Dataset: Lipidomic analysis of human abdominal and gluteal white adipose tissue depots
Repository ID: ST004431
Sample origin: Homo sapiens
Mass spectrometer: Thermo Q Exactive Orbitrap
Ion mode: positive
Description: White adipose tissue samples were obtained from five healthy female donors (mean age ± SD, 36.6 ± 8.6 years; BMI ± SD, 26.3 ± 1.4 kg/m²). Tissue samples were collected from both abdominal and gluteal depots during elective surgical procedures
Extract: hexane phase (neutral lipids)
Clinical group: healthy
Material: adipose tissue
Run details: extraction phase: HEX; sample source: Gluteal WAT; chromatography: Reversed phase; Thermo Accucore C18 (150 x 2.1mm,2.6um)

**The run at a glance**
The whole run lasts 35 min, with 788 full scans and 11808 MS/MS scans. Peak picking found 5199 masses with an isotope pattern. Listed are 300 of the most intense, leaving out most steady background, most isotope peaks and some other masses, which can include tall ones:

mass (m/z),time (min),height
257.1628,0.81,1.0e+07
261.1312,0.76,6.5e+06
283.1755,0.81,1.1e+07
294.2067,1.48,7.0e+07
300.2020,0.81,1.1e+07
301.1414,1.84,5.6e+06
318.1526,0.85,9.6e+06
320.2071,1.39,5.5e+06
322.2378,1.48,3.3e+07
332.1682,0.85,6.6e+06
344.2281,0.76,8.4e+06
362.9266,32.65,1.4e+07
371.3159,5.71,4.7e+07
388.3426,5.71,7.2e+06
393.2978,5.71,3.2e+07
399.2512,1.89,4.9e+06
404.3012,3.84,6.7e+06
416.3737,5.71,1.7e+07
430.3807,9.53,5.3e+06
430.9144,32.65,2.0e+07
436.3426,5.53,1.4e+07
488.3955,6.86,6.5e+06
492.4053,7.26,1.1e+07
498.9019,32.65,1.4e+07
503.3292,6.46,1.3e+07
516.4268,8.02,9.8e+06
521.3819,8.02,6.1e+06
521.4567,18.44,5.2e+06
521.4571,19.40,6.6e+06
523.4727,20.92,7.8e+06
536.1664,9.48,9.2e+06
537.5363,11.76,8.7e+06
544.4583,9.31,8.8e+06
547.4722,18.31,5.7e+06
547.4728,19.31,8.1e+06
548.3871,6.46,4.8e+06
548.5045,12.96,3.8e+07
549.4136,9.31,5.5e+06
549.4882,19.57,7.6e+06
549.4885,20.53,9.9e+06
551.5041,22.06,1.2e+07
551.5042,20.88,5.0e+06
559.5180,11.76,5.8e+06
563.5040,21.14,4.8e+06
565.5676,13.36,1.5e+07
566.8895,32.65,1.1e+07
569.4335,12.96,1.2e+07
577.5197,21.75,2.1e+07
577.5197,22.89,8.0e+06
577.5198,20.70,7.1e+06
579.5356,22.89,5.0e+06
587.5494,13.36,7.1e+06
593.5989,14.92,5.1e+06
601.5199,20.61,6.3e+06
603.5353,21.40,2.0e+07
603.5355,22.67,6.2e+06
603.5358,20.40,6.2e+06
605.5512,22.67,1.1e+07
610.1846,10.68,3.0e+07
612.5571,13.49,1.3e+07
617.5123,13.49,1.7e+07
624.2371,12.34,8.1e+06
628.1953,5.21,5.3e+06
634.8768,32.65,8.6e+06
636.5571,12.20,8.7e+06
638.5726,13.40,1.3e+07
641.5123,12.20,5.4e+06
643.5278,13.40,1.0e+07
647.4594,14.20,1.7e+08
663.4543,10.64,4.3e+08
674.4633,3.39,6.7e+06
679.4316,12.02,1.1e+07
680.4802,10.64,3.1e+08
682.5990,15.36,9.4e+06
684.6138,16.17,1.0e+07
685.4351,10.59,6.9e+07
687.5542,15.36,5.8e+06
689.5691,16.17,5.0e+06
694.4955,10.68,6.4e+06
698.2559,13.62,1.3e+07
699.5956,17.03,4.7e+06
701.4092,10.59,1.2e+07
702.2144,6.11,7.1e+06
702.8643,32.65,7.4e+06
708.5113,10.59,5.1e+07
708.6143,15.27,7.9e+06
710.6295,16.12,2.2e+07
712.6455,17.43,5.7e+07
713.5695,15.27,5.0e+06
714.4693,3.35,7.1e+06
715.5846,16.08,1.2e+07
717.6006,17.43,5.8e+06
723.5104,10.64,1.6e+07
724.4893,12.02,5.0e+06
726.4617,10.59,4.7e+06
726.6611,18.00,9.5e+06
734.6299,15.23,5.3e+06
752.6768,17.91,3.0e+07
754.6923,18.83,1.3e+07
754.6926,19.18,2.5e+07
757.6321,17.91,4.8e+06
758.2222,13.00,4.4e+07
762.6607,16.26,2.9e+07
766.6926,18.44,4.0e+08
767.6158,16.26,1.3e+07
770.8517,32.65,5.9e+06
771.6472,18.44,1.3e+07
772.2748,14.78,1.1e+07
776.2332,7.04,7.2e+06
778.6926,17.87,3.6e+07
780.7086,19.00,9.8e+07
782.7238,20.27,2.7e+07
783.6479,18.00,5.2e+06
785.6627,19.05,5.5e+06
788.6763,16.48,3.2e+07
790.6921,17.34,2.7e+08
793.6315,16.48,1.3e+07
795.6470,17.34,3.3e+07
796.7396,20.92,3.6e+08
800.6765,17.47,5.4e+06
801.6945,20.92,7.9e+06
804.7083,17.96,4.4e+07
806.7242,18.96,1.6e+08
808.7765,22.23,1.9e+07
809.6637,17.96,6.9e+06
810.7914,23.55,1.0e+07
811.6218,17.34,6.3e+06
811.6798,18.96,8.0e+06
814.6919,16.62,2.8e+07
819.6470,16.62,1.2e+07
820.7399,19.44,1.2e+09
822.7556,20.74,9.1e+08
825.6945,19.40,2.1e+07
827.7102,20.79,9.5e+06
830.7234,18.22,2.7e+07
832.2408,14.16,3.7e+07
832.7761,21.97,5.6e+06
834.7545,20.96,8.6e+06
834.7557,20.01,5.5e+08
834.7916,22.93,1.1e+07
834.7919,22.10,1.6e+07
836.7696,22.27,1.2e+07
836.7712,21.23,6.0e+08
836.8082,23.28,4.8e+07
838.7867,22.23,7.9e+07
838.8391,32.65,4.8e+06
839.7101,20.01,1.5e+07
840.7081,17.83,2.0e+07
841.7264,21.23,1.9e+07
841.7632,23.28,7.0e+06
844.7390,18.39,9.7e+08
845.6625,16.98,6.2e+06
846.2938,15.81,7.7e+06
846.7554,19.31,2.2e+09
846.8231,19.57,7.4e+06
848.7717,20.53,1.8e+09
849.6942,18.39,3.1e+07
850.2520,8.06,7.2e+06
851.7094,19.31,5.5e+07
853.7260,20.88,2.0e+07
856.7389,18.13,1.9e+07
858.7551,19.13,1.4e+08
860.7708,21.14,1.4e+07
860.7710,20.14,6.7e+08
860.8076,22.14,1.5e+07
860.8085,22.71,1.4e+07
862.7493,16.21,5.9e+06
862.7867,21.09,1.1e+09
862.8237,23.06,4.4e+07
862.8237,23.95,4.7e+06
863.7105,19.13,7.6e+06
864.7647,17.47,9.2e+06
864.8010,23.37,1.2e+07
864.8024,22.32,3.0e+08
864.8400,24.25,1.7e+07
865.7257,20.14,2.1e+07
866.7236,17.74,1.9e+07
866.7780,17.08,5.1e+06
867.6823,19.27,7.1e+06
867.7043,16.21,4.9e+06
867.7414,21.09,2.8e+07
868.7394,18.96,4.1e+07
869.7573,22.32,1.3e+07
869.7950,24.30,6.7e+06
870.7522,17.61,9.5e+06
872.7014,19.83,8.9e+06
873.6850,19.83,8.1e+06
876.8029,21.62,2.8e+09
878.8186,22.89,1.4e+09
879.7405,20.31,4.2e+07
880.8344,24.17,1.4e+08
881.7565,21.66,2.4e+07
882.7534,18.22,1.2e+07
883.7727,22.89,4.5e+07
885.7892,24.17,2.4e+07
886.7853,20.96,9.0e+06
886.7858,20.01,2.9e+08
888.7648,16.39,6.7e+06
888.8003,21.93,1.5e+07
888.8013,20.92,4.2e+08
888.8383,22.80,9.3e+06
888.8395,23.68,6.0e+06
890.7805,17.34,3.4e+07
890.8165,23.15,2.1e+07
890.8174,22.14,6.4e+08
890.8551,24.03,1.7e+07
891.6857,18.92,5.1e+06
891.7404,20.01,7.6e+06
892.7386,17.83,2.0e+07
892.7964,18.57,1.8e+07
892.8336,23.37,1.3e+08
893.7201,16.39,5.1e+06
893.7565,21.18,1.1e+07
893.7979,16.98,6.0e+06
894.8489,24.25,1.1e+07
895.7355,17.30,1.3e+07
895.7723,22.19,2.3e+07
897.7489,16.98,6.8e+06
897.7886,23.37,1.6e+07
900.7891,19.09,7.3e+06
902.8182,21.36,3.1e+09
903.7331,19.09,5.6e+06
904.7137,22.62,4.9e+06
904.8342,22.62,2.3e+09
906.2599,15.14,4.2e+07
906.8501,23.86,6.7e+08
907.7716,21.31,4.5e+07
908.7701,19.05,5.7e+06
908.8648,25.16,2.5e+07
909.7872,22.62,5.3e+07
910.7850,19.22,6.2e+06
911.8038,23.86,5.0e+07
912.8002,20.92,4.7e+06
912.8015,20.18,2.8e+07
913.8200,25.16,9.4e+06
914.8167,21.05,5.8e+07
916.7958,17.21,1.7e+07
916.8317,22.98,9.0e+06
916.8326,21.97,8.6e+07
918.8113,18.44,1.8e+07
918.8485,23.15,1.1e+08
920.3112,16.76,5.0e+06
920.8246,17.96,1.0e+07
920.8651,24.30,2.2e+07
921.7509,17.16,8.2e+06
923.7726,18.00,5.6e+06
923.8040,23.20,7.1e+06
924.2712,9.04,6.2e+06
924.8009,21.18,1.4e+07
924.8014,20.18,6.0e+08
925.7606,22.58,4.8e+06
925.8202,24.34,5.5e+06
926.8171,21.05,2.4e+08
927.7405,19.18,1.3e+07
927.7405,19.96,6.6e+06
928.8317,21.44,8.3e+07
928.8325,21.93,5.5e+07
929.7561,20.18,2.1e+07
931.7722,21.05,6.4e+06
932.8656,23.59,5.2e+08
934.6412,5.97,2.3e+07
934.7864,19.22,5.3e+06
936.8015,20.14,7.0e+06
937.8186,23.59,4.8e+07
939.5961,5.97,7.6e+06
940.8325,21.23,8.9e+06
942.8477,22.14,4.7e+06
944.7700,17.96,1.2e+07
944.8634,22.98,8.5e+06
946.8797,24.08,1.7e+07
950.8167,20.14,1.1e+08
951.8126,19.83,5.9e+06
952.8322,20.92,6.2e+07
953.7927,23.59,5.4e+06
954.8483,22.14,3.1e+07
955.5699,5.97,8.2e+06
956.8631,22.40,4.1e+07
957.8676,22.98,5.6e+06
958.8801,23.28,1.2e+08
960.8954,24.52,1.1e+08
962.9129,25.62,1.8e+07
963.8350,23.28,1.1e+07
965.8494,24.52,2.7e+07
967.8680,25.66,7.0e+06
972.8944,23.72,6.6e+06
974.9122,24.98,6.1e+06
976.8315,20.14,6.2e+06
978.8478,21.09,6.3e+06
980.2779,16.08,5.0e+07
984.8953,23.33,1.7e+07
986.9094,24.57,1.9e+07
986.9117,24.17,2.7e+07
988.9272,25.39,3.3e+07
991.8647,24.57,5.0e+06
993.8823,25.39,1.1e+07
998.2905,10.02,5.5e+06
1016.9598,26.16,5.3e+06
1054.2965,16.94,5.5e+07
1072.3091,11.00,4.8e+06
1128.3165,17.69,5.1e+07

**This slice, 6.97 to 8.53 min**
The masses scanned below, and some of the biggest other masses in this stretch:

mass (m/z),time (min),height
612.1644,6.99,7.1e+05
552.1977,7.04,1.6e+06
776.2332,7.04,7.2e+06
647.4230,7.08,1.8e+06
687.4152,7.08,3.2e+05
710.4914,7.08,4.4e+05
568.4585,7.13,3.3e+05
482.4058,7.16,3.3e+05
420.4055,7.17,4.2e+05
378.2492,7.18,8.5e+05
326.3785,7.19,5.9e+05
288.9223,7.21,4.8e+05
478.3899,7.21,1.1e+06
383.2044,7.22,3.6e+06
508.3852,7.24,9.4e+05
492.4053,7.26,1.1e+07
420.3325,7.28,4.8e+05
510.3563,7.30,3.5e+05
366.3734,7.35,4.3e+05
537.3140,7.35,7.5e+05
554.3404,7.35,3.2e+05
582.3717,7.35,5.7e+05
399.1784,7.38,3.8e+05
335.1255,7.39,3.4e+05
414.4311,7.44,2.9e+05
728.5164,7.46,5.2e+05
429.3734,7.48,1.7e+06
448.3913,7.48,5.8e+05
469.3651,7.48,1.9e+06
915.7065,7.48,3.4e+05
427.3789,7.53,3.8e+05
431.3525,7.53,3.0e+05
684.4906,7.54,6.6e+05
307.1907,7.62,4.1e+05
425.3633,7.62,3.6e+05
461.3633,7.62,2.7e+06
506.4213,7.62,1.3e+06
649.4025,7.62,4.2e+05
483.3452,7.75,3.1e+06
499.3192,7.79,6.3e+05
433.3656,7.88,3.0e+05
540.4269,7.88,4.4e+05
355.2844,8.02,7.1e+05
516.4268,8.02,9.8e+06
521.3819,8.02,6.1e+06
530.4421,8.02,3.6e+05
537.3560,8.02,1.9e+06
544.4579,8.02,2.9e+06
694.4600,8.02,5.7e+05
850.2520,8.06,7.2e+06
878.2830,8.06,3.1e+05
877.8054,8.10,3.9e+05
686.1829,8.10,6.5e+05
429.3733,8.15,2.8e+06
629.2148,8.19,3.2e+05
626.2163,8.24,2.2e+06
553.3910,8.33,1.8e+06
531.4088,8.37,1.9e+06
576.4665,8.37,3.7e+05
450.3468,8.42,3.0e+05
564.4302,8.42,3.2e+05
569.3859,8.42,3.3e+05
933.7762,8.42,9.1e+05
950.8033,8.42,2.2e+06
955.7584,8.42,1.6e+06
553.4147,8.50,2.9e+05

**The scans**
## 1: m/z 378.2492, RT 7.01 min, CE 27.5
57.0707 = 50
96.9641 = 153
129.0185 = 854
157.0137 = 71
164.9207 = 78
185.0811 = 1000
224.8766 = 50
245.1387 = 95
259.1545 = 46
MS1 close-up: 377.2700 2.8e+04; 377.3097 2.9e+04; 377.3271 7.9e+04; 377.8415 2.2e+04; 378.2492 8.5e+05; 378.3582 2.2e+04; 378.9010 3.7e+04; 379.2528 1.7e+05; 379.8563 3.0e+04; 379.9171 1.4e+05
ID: Likely Tributyl citrate, CCCCOC(=O)CC(O)(CC(=O)OCCCC)C(=O)OCCCC (C18H32O7, [M+NH4]+). Class: Carboxylic acids and derivatives.
Annotated peaks:
  57.0707 C4H9+ (*CCCC)
  129.0185 C5H5O4+
  157.0137 C6H5O5+
  185.0811 C9H13O4+
  245.1387 C12H21O5+ (*C(O)(CC(=O)OCCCC)C(=O)OCCCC)
  259.1545 C13H23O5+
Ranked candidates for C18H32O7 [M+NH4]+:
  Tributyl citrate, CCCCOC(=O)CC(O)(CC(=O)OCCCC)C(=O)OCCCC 0.72
  tris(2-methylpropyl) 2-hydroxypropane-1,2,3-tricarboxylate, CC(C)COC(=O)CC(O)(CC(=O)OCC(C)C)C(=O)OCC(C)C 0.05
  dibutyl 2-(1-butylperoxyethenyl)-2-hydroxybutanedioate, C=C(OOCCCC)C(O)(CC(=O)OCCCC)C(=O)OCCCC 0.03
  other 0.20

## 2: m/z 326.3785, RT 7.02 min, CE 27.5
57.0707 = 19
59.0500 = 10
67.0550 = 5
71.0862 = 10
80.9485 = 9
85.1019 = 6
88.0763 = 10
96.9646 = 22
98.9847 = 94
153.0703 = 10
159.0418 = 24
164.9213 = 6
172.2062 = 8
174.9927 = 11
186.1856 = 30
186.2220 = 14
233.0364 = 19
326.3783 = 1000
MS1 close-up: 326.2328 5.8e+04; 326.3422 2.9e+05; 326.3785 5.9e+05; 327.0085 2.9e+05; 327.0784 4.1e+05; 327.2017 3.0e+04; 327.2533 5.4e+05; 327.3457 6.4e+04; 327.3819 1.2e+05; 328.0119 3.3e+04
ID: Ion formula probably C22H48N+.

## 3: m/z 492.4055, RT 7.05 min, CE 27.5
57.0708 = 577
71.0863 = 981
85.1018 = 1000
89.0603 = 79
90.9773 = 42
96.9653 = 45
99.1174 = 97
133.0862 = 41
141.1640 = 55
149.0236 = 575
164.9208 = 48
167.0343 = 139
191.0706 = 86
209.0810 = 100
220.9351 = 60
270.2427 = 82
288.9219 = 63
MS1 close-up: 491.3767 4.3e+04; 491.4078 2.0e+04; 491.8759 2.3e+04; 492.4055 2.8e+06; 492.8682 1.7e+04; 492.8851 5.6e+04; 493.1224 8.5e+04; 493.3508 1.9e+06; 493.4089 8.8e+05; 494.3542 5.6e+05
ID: C30H54NO4+; most likely C30H50O4 as [M+NH4]+. No structure assigned. Class: Benzene and substituted derivatives.
Annotated peaks:
  57.0708 C4H9+
  71.0863 C5H11+
  85.1018 C6H13+
  99.1174 C7H15+
  141.1640 C10H21+
  149.0236 C8H5O3+
  167.0343 C8H7O4+
  191.0706 C11H11O3+
  209.0810 C11H13O4+

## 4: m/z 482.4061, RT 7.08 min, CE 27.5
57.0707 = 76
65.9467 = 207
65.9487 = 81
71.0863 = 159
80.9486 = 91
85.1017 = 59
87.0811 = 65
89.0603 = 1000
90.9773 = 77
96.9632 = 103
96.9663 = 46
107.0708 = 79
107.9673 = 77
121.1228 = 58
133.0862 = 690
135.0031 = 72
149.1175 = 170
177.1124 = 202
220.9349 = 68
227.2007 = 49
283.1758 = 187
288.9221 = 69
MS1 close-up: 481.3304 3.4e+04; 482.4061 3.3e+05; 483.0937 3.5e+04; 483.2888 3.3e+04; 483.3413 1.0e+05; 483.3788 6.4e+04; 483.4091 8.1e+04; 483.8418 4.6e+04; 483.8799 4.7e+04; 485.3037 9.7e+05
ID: C25H56NO7+; most likely C25H52O7 as [M+NH4]+. No structure assigned. Class: Organooxygen compounds.
Annotated peaks:
  57.0707 C4H9+
  71.0863 C5H11+
  85.1017 C6H13+
  87.0811 C5H11O+
  107.0708 C4H11O3+
  149.1175 C7H17O3+
  227.2007 C14H27O2+
  283.1758 C12H27O7+
Ranked candidates for C25H52O7 [M+NH4]+:
  CCCCCCCCCCCCCOCCOCCOCCOCCOCCOCCO 0.14
  CCCCCCCCCCCC(C)OCCOCCOCCOCCOCCOCCO (in silico) 0.08
  other 0.78

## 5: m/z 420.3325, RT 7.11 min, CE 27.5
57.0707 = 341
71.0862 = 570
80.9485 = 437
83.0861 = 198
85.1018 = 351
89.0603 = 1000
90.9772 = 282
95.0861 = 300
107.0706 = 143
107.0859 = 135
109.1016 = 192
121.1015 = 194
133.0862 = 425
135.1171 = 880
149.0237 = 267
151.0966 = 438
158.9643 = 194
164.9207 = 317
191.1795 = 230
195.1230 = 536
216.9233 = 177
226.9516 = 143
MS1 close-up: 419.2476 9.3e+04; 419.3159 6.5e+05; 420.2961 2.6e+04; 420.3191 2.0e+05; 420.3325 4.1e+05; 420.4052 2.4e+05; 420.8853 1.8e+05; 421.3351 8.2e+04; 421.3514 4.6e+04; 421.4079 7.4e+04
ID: Ion formula probably C22H46NO6+. The spectrum may be mixed.
Annotated peaks:
  57.0707 C4H9+
  71.0862 C5H11+
  83.0861 C6H11+
  85.1018 C6H13+
  95.0861 C7H11+
  107.0706 C4H11O3+
  107.0859 C8H11+
  109.1016 C8H13+
  151.0966 C6H15O4+
  191.1795 C14H23+
  195.1230 C8H19O5+

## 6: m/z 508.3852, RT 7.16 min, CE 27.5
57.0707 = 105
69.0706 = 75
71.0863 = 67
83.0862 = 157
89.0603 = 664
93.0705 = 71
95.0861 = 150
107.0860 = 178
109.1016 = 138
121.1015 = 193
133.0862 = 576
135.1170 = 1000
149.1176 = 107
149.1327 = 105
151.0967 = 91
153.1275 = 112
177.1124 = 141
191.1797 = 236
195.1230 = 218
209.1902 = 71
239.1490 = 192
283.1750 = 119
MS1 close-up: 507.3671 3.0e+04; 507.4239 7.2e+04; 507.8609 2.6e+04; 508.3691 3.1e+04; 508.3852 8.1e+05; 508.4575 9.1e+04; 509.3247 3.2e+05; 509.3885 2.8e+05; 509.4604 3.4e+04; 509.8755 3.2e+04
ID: C26H54NO8+; most likely C26H50O8 as [M+NH4]+. No structure assigned.
Annotated peaks:
  57.0707 C4H9+
  69.0706 C5H9+
  71.0863 C5H11+
  83.0862 C6H11+
  89.0603 C4H9O2+
  93.0705 C7H9+
  95.0861 C7H11+
  107.0860 C8H11+
  109.1016 C8H13+
  133.0862 C6H13O3+
  149.1176 C7H17O3+
  149.1327 C11H17+
  151.0967 C6H15O4+
  153.1275 C10H17O+
  177.1124 C8H17O4+
  191.1797 C14H23+
  195.1230 C8H19O5+
  209.1902 C14H25O+
  239.1490 C10H23O6+

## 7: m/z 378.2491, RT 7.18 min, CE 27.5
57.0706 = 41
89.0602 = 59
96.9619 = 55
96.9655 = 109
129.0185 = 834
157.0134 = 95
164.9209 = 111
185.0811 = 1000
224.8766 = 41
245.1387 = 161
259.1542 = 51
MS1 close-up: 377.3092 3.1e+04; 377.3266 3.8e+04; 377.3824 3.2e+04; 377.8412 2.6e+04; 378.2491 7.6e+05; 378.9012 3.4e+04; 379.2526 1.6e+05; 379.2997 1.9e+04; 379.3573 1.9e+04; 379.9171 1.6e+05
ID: Likely Tributyl citrate, CCCCOC(=O)CC(O)(CC(=O)OCCCC)C(=O)OCCCC (C18H32O7, [M+NH4]+). Class: Carboxylic acids and derivatives.
Annotated peaks:
  57.0706 C4H9+ (*CCCC)
  89.0602 C4H9O2+
  129.0185 C5H5O4+
  157.0134 C6H5O5+
  185.0811 C9H13O4+
  245.1387 C12H21O5+ (*C(O)(CC(=O)OCCCC)C(=O)OCCCC)
  259.1542 C13H23O5+
Ranked candidates for C18H32O7 [M+NH4]+:
  Tributyl citrate, CCCCOC(=O)CC(O)(CC(=O)OCCCC)C(=O)OCCCC 0.73
  tris(2-methylpropyl) 2-hydroxypropane-1,2,3-tricarboxylate, CC(C)COC(=O)CC(O)(CC(=O)OCC(C)C)C(=O)OCC(C)C 0.05
  dibutyl 2-(1-butylperoxyethenyl)-2-hydroxybutanedioate, C=C(OOCCCC)C(O)(CC(=O)OCCCC)C(=O)OCCCC 0.03
  other 0.19

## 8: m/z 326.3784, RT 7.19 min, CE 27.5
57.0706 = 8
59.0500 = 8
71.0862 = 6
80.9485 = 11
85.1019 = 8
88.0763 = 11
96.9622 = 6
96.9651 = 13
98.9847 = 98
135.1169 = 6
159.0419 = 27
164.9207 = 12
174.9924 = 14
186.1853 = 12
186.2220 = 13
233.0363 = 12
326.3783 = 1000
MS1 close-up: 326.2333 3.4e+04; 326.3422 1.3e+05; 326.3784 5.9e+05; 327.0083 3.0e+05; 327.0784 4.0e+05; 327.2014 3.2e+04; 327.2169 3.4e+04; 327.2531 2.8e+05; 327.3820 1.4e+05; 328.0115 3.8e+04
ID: Ion formula probably C22H48N+.

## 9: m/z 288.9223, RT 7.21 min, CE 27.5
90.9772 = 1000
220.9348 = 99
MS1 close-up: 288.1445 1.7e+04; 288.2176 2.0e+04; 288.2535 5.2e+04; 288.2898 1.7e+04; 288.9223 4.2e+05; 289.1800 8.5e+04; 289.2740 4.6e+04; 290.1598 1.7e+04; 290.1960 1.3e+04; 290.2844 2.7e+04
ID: Reads as inorganic or metal-containing ion.

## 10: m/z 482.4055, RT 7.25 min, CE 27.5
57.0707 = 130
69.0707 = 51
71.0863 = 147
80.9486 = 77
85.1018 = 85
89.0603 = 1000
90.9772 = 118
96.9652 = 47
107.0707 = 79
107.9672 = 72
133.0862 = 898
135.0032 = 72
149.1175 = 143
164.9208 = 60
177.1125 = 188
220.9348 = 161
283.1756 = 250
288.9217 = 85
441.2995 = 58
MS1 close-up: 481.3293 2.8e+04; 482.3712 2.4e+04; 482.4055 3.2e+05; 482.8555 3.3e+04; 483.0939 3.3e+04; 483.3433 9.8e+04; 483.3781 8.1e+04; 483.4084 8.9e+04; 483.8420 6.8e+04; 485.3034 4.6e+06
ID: C25H56NO7+; most likely C25H52O7 as [M+NH4]+. No structure assigned. Class: Organooxygen compounds.
Annotated peaks:
  57.0707 C4H9+
  69.0707 C5H9+
  71.0863 C5H11+
  85.1018 C6H13+
  107.0707 C4H11O3+
  149.1175 C7H17O3+
  283.1756 C12H27O7+
Ranked candidates for C25H52O7 [M+NH4]+:
  CCCCCCCCCCCCCOCCOCCOCCOCCOCCOCCO 0.14
  CCCCCCCCCCCC(C)OCCOCCOCCOCCOCCOCCO (in silico) 0.08
  other 0.78

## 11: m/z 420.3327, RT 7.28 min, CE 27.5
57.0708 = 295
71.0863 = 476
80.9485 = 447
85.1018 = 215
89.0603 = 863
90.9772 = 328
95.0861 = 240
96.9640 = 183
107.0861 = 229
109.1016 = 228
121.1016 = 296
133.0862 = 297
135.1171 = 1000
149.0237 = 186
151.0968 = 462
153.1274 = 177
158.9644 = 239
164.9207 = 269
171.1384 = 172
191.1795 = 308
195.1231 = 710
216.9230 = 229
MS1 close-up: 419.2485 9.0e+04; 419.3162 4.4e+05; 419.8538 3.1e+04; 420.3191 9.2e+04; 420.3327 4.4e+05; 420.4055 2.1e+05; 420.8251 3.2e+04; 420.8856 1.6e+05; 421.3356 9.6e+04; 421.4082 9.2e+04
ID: Ion formula probably C22H46NO6+.
Annotated peaks:
  57.0708 C4H9+
  71.0863 C5H11+
  85.1018 C6H13+
  95.0861 C7H11+
  107.0861 C8H11+
  109.1016 C8H13+
  151.0968 C6H15O4+
  153.1274 C10H17O+
  171.1384 C10H19O2+
  191.1795 C14H23+
  195.1231 C8H19O5+

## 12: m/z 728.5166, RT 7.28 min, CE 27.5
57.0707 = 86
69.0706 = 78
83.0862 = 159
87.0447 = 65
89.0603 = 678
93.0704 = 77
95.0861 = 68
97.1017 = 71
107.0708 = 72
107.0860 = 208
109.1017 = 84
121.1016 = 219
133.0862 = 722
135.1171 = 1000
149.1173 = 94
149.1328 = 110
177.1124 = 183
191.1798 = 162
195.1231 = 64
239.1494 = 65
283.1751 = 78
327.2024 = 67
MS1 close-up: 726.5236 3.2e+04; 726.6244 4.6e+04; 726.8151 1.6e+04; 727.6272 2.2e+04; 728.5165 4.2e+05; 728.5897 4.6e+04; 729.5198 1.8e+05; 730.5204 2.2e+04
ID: Ion formula probably C36H74NO13+. The call may need more than this one scan.
Annotated peaks:
  57.0707 C4H9+
  69.0706 C5H9+
  83.0862 C6H11+
  87.0447 C4H7O2+
  89.0603 C4H9O2+
  93.0704 C7H9+
  95.0861 C7H11+
  97.1017 C7H13+
  107.0708 C4H11O3+
  107.0860 C8H11+
  109.1017 C8H13+
  133.0862 C6H13O3+
  149.1173 C7H17O3+
  149.1328 C11H17+
  177.1124 C8H17O4+
  191.1798 C14H23+
  195.1231 C8H19O5+
  239.1494 C10H23O6+
  327.2024 C14H31O8+
Ranked candidates for C36H70O13 [M+NH4]+:
  CCCCCCCCCC(=O)OCCOCCOCCOCCOCCOCCOCCOCCOCCOCCOC(=O)CCCCC 0.12
  CCCCC(CC)C(=O)OCCOCCOCCOCCOCCOCCOCCOCCOCCOCCOC(=O)C(CC)CCCC 0.08
  CCCCCCCC(=O)OCCOCCOCCOCCOCCOCCOCCOCCOCCOCCOC(=O)C(CC)CCCC 0.04
  other 0.76

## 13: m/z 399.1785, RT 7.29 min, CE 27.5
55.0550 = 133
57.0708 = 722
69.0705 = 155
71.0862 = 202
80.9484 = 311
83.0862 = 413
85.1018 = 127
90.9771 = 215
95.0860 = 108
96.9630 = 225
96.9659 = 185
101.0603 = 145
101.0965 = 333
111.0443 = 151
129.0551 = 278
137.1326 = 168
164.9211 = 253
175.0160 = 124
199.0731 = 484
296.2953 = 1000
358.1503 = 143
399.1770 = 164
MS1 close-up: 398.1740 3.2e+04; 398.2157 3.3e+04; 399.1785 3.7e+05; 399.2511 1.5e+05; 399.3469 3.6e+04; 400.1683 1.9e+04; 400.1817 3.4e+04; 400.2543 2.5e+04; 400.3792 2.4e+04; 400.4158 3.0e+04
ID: The ion is C18H32KO7+. Class: Carboxylic acids and derivatives. This ion alone may not settle the call.
Annotated peaks:
  55.0550 C4H7+
  57.0708 C4H9+
  69.0705 C5H9+
  71.0862 C5H11+
  83.0862 C6H11+
  85.1018 C6H13+
  95.0860 C7H11+
  101.0603 C5H9O2+
  101.0965 C6H13O+
  111.0443 C6H7O2+
  129.0551 C6H9O3+
  137.1326 C10H17+
  175.0160 C8H8KO2+
  199.0731 C8H16KO3+
  399.1770 precursor

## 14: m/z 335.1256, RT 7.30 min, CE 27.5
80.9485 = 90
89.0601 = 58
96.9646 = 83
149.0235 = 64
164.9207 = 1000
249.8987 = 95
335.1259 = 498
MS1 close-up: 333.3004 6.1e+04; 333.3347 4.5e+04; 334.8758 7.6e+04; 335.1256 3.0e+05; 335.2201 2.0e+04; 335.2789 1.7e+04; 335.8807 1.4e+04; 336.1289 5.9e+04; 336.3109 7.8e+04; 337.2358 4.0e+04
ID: The ion is C19H20NaO4+. This ion alone may not settle the call. Some main peaks are unassigned, so the spectrum may be mixed.

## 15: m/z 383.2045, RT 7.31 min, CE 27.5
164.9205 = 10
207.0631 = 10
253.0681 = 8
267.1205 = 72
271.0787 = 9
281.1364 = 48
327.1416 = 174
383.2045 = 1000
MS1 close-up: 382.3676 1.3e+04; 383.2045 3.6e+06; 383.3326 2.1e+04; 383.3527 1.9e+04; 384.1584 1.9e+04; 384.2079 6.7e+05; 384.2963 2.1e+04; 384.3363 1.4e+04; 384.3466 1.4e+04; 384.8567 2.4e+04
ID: The ion is C18H32NaO7+.

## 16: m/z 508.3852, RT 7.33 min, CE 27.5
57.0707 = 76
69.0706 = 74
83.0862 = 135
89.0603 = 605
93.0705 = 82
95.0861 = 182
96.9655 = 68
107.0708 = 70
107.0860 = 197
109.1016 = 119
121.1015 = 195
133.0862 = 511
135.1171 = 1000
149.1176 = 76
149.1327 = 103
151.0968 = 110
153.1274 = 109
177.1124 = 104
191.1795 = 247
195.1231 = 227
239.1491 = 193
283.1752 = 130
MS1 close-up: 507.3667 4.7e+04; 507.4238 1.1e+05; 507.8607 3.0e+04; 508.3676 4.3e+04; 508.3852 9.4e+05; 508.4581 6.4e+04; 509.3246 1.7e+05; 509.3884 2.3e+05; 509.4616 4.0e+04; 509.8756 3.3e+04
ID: C26H54NO8+; most likely C26H50O8 as [M+NH4]+. No structure assigned.
Annotated peaks:
  57.0707 C4H9+
  69.0706 C5H9+
  83.0862 C6H11+
  89.0603 C4H9O2+
  93.0705 C7H9+
  95.0861 C7H11+
  107.0708 C4H11O3+
  107.0860 C8H11+
  109.1016 C8H13+
  133.0862 C6H13O3+
  149.1176 C7H17O3+
  149.1327 C11H17+
  151.0968 C6H15O4+
  153.1274 C10H17O+
  177.1124 C8H17O4+
  191.1795 C14H23+
  195.1231 C8H19O5+
  239.1491 C10H23O6+

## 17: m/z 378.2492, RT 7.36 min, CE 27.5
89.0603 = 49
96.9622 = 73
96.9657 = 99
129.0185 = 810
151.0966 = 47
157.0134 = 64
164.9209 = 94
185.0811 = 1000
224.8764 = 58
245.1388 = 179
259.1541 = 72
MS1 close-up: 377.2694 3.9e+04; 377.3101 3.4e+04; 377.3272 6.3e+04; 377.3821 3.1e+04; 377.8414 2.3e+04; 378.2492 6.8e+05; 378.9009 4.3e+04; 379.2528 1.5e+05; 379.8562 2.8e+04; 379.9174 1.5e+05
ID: Likely Tributyl citrate, CCCCOC(=O)CC(O)(CC(=O)OCCCC)C(=O)OCCCC (C18H32O7, [M+NH4]+). Class: Carboxylic acids and derivatives.
Annotated peaks:
  89.0603 C4H9O2+
  129.0185 C5H5O4+
  151.0966 C6H15O4+
  157.0134 C6H5O5+
  185.0811 C9H13O4+
  245.1388 C12H21O5+ (*C(O)(CC(=O)OCCCC)C(=O)OCCCC)
  259.1541 C13H23O5+
Ranked candidates for C18H32O7 [M+NH4]+:
  Tributyl citrate, CCCCOC(=O)CC(O)(CC(=O)OCCCC)C(=O)OCCCC 0.72
  tris(2-methylpropyl) 2-hydroxypropane-1,2,3-tricarboxylate, CC(C)COC(=O)CC(O)(CC(=O)OCC(C)C)C(=O)OCC(C)C 0.05
  dibutyl 2-(1-butylperoxyethenyl)-2-hydroxybutanedioate, C=C(OOCCCC)C(O)(CC(=O)OCCCC)C(=O)OCCCC 0.03
  other 0.20

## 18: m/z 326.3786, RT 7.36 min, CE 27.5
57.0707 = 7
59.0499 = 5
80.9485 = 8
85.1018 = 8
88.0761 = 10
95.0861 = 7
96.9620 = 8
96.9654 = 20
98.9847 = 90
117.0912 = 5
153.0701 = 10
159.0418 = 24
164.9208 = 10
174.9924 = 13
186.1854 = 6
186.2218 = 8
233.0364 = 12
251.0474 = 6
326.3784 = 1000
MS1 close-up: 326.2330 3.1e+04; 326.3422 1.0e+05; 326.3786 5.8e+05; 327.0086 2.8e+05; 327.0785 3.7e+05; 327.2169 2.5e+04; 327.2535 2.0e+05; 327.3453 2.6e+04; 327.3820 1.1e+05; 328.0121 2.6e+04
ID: Ion formula probably C22H48N+.

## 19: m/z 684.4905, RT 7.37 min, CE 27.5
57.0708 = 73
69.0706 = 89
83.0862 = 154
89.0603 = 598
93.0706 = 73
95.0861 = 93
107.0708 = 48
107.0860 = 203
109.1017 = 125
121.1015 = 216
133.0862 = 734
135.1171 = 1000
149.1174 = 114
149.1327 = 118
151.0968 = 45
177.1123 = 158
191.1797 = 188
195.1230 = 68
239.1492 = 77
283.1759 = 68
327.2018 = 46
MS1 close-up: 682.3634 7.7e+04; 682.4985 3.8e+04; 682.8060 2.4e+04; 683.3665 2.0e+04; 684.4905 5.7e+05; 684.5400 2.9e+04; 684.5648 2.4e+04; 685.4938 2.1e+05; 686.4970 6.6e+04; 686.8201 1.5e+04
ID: C34H70NO12+; most likely C34H66O12 as [M+NH4]+. No structure assigned.
Annotated peaks:
  57.0708 C4H9+
  69.0706 C5H9+
  83.0862 C6H11+
  89.0603 C4H9O2+
  93.0706 C7H9+
  95.0861 C7H11+
  107.0708 C4H11O3+
  107.0860 C8H11+
  109.1017 C8H13+
  133.0862 C6H13O3+
  149.1174 C7H17O3+
  149.1327 C11H17+
  151.0968 C6H15O4+
  177.1123 C8H17O4+
  191.1797 C14H23+
  195.1230 C8H19O5+
  239.1492 C10H23O6+
  283.1759 C12H27O7+
  327.2018 C14H31O8+
Ranked candidates for C34H66O12 [M+NH4]+:
  CC(C)CC(C)(C#CC(C)(CC(C)C)OCCOCCOCCOCCOCCO)OCCOCCOCCOCCOCCO 0.35
  other 0.65

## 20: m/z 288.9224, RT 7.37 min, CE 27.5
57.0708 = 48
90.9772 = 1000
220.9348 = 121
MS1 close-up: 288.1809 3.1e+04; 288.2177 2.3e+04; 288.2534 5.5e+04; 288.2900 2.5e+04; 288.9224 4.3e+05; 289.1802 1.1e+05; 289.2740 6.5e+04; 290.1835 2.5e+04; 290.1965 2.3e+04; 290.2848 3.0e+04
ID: Reads as inorganic or metal-containing ion.

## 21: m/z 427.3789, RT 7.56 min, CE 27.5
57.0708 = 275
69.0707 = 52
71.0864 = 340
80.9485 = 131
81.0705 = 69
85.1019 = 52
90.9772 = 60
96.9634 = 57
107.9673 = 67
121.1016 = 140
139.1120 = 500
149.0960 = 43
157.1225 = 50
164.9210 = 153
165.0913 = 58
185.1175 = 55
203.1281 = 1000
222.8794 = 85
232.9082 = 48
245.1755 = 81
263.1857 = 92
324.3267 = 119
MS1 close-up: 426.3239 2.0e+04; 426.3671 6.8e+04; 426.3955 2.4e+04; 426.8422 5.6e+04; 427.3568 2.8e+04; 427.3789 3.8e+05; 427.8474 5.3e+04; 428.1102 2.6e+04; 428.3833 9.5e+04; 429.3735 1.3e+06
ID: C26H51O4+; most likely C26H50O4 as [M+H]+. No structure assigned. Class: Fatty Acyls.
Annotated peaks:
  57.0708 C4H9+
  69.0707 C5H9+
  71.0864 C5H11+
  81.0705 C6H9+
  85.1019 C6H13+
  139.1120 C9H15O+
  149.0960 C10H13O+
  157.1225 C9H17O2+
  165.0913 C10H13O2+
  185.1175 C10H17O3+
  203.1281 C10H19O4+
  245.1755 C13H25O4+
Ranked candidates for C26H50O4 [M+H]+:
  Dioctyl sebacate, CCCCCCCCOC(=O)CCCCCCCCC(=O)OCCCCCCCC 0.18
  bis(6-methylheptyl) decanedioate, CC(C)CCCCCOC(=O)CCCCCCCCC(=O)OCCCCCC(C)C 0.08
  bis (2ethylhexyl) sebacate, CCCCC(CC)COC(=O)CCCCCCCCC(=O)OCC(CC)CCCC 0.06
  other 0.68

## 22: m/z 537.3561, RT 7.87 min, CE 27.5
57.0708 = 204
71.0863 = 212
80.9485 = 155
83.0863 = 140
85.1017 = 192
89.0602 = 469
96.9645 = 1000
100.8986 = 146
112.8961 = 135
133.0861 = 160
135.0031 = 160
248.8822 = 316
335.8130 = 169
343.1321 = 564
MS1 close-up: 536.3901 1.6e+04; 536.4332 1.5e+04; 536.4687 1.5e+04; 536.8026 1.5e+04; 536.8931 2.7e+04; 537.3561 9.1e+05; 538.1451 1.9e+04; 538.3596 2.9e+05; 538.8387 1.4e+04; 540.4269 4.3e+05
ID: The ion is C29H54KO6+. This ion alone may not settle the call. Some main peaks are unassigned, so the spectrum may be mixed.

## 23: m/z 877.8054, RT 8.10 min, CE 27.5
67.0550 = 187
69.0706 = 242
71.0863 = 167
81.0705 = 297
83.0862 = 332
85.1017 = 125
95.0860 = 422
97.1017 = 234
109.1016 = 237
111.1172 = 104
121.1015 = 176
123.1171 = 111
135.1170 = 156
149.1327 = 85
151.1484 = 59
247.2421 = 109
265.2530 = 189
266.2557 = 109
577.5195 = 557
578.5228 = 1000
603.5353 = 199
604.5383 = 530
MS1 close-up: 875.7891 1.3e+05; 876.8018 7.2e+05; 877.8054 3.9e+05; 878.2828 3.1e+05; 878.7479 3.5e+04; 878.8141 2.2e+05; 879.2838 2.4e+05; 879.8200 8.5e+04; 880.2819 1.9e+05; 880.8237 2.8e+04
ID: The ion is C55H106NO6+. Class: Glycerolipids. What was isolated is the M+1 isotope of that ion.

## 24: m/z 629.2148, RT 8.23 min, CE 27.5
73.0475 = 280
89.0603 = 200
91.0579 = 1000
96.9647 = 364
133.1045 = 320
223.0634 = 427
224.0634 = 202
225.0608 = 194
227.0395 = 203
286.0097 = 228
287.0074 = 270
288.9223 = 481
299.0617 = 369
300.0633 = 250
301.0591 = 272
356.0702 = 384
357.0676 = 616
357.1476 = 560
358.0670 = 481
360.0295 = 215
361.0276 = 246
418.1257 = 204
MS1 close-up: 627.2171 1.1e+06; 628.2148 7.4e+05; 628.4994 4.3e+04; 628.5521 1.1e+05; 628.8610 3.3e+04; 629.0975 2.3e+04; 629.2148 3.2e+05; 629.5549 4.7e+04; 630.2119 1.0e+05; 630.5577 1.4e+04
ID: Fragments with one fitting formula: 89.0603 C4H9O2+. Formula: undetermined. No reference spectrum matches.

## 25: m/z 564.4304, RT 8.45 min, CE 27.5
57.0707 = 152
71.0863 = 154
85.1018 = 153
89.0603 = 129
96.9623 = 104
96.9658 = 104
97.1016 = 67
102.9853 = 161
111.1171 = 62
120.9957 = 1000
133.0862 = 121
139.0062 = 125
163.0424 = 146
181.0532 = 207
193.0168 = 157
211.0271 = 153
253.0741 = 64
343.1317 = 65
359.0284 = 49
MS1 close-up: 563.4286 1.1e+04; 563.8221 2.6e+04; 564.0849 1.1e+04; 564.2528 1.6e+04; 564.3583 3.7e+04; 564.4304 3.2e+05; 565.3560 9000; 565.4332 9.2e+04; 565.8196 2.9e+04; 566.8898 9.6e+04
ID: C30H62NO6S+; most likely C30H58O6S as [M+NH4]+. No structure assigned.
Annotated peaks:
  57.0707 C4H9+
  71.0863 C5H11+
  85.1018 C6H13+
  97.1016 C7H13+
  102.9853 C3H3O2S+
  111.1171 C8H15+
  120.9957 C3H5O3S+
  139.0062 C3H7O4S+
  181.0532 C6H13O4S+
  193.0168 C6H9O5S+
Ranked candidates for C30H58O6S [M+NH4]+:
  Propanoic acid, 3,3'-sulfonylbis-, didodecyl ester, CCCCCCCCCCCCOC(=O)CCS(=O)(=O)CCC(=O)OCCCCCCCCCCCC 0.16
  CCCCCCCCCCC(C)OC(=O)CCS(=O)(=O)CCC(=O)OC(C)CCCCCCCCCC (in silico) 0.03
  other 0.81

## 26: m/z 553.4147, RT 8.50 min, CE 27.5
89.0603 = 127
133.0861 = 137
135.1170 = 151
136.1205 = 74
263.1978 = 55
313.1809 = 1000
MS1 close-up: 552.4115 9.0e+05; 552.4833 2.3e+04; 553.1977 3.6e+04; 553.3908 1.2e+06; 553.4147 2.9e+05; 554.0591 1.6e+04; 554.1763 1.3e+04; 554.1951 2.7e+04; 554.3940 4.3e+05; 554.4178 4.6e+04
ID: Fragments with one fitting formula: 133.0861 C6H13O3+, 89.0603 C4H9O2+. Formula: undetermined. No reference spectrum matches. The spectrum may be mixed.

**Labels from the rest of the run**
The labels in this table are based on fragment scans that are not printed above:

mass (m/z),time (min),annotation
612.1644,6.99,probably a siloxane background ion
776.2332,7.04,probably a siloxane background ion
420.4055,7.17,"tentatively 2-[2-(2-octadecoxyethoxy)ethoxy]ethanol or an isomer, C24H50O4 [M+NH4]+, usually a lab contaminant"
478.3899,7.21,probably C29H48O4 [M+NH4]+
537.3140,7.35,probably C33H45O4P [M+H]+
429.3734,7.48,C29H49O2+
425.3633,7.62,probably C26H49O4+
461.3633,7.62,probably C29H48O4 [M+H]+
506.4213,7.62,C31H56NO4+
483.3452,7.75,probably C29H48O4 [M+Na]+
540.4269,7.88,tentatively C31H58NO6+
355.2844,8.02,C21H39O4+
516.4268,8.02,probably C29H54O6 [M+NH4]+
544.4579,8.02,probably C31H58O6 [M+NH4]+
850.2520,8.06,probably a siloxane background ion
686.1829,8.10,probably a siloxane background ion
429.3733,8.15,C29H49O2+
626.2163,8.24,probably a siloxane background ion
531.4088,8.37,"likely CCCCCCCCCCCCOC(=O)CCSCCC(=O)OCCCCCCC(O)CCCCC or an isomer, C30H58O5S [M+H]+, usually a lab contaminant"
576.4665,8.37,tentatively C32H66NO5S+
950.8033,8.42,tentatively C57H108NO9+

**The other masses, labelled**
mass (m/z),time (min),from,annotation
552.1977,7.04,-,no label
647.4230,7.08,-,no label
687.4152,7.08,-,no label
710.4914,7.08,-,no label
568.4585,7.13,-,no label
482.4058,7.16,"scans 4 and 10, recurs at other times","probably C25H52O7 [M+NH4]+ (perhaps background, or a peak's tail)"
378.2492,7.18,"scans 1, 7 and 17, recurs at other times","likely Tributyl citrate, C18H32O7 [M+NH4]+, usually a lab contaminant (perhaps background, or a peak's tail)"
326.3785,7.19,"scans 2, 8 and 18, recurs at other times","tentatively C22H48N+ (perhaps background, or a peak's tail)"
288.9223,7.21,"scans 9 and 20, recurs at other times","probably an inorganic or metal-containing ion (perhaps background, or a peak's tail)"
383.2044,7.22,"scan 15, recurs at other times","probably C18H32NaO7+ (perhaps background, or a peak's tail)"
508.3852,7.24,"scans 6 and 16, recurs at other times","probably C26H50O8 [M+NH4]+ (perhaps background, or a peak's tail)"
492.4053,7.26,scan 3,probably C30H50O4 [M+NH4]+
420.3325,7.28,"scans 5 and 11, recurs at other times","tentatively C22H46NO6+ (the spectrum may be mixed) (perhaps background, or a peak's tail)"
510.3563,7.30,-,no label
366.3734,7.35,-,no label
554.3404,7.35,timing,probably [M+NH4]+ of the molecule that gives 537.3140 (C33H45O4P)
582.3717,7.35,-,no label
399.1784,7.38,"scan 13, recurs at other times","probably C18H32KO7+ (perhaps background, or a peak's tail)"
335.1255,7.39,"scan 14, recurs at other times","probably C19H20NaO4+ (the spectrum may be mixed) (perhaps background, or a peak's tail)"
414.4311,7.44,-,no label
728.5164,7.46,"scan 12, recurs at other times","tentatively C36H74NO13+ (perhaps background, or a peak's tail)"
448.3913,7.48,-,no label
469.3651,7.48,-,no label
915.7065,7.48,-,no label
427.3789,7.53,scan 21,probably C26H50O4 [M+H]+
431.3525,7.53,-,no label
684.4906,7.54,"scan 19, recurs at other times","probably C34H66O12 [M+NH4]+ (perhaps background, or a peak's tail)"
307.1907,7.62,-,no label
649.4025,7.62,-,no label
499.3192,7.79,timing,probably [M+K]+ of the molecule that gives 483.3452 (C29H48O4)
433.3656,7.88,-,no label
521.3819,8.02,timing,probably [M+Na]+ of the molecule that gives 516.4268 (C29H54O6)
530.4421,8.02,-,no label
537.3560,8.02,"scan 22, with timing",probably [M+K]+ of the molecule that gives 516.4268 (C29H54O6)
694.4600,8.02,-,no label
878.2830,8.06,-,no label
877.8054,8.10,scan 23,perhaps an isotope peak of C55H106NO6+
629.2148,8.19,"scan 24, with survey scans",probably an isotope peak of 626.2163
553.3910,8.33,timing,"probably [M+Na]+ of the molecule that gives 531.4088 (likely CCCCCCCCCCCCOC(=O)CCSCCC(=O)OCCCCCCC(O)CCCCC or an isomer), usually a lab contaminant"
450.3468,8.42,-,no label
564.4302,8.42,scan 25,probably C30H58O6S [M+NH4]+
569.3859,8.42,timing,probably [M+Na]+ of the molecule that gives 564.4302 (C30H58O6S)
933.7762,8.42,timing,probably [M+H]+ of the molecule that gives 950.8033 (tentatively C57H104O9)
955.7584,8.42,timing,probably [M+Na]+ of the molecule that gives 950.8033 (tentatively C57H104O9)
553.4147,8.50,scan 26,no label

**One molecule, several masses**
- At 7.35 min, 2 masses probably come from one molecule, C33H45O4P: 537.3140 [M+H]+ and 554.3404 [M+NH4]+.
- At 7.75 min, 2 masses probably come from one molecule, C29H48O4: 483.3452 [M+Na]+ and 499.3192 [M+K]+.
- At 8.02 min, 3 masses probably come from one molecule, C29H54O6: 516.4268 [M+NH4]+, 521.3819 [M+Na]+ and 537.3560 [M+K]+.
- At 8.37 min, 2 masses probably come from one molecule, likely CCCCCCCCCCCCOC(=O)CCSCCC(=O)OCCCCCCC(O)CCCCC or an isomer (C30H58O5S), usually a lab contaminant: 531.4088 [M+H]+ and 553.3910 [M+Na]+.
- At 8.42 min, 2 masses probably come from one molecule, C30H58O6S: 564.4302 [M+NH4]+ and 569.3859 [M+Na]+.
- At 8.42 min, 3 masses probably come from one molecule, C57H104O9: 950.8033 [M+NH4]+, 933.7762 [M+H]+ and 955.7584 [M+Na]+.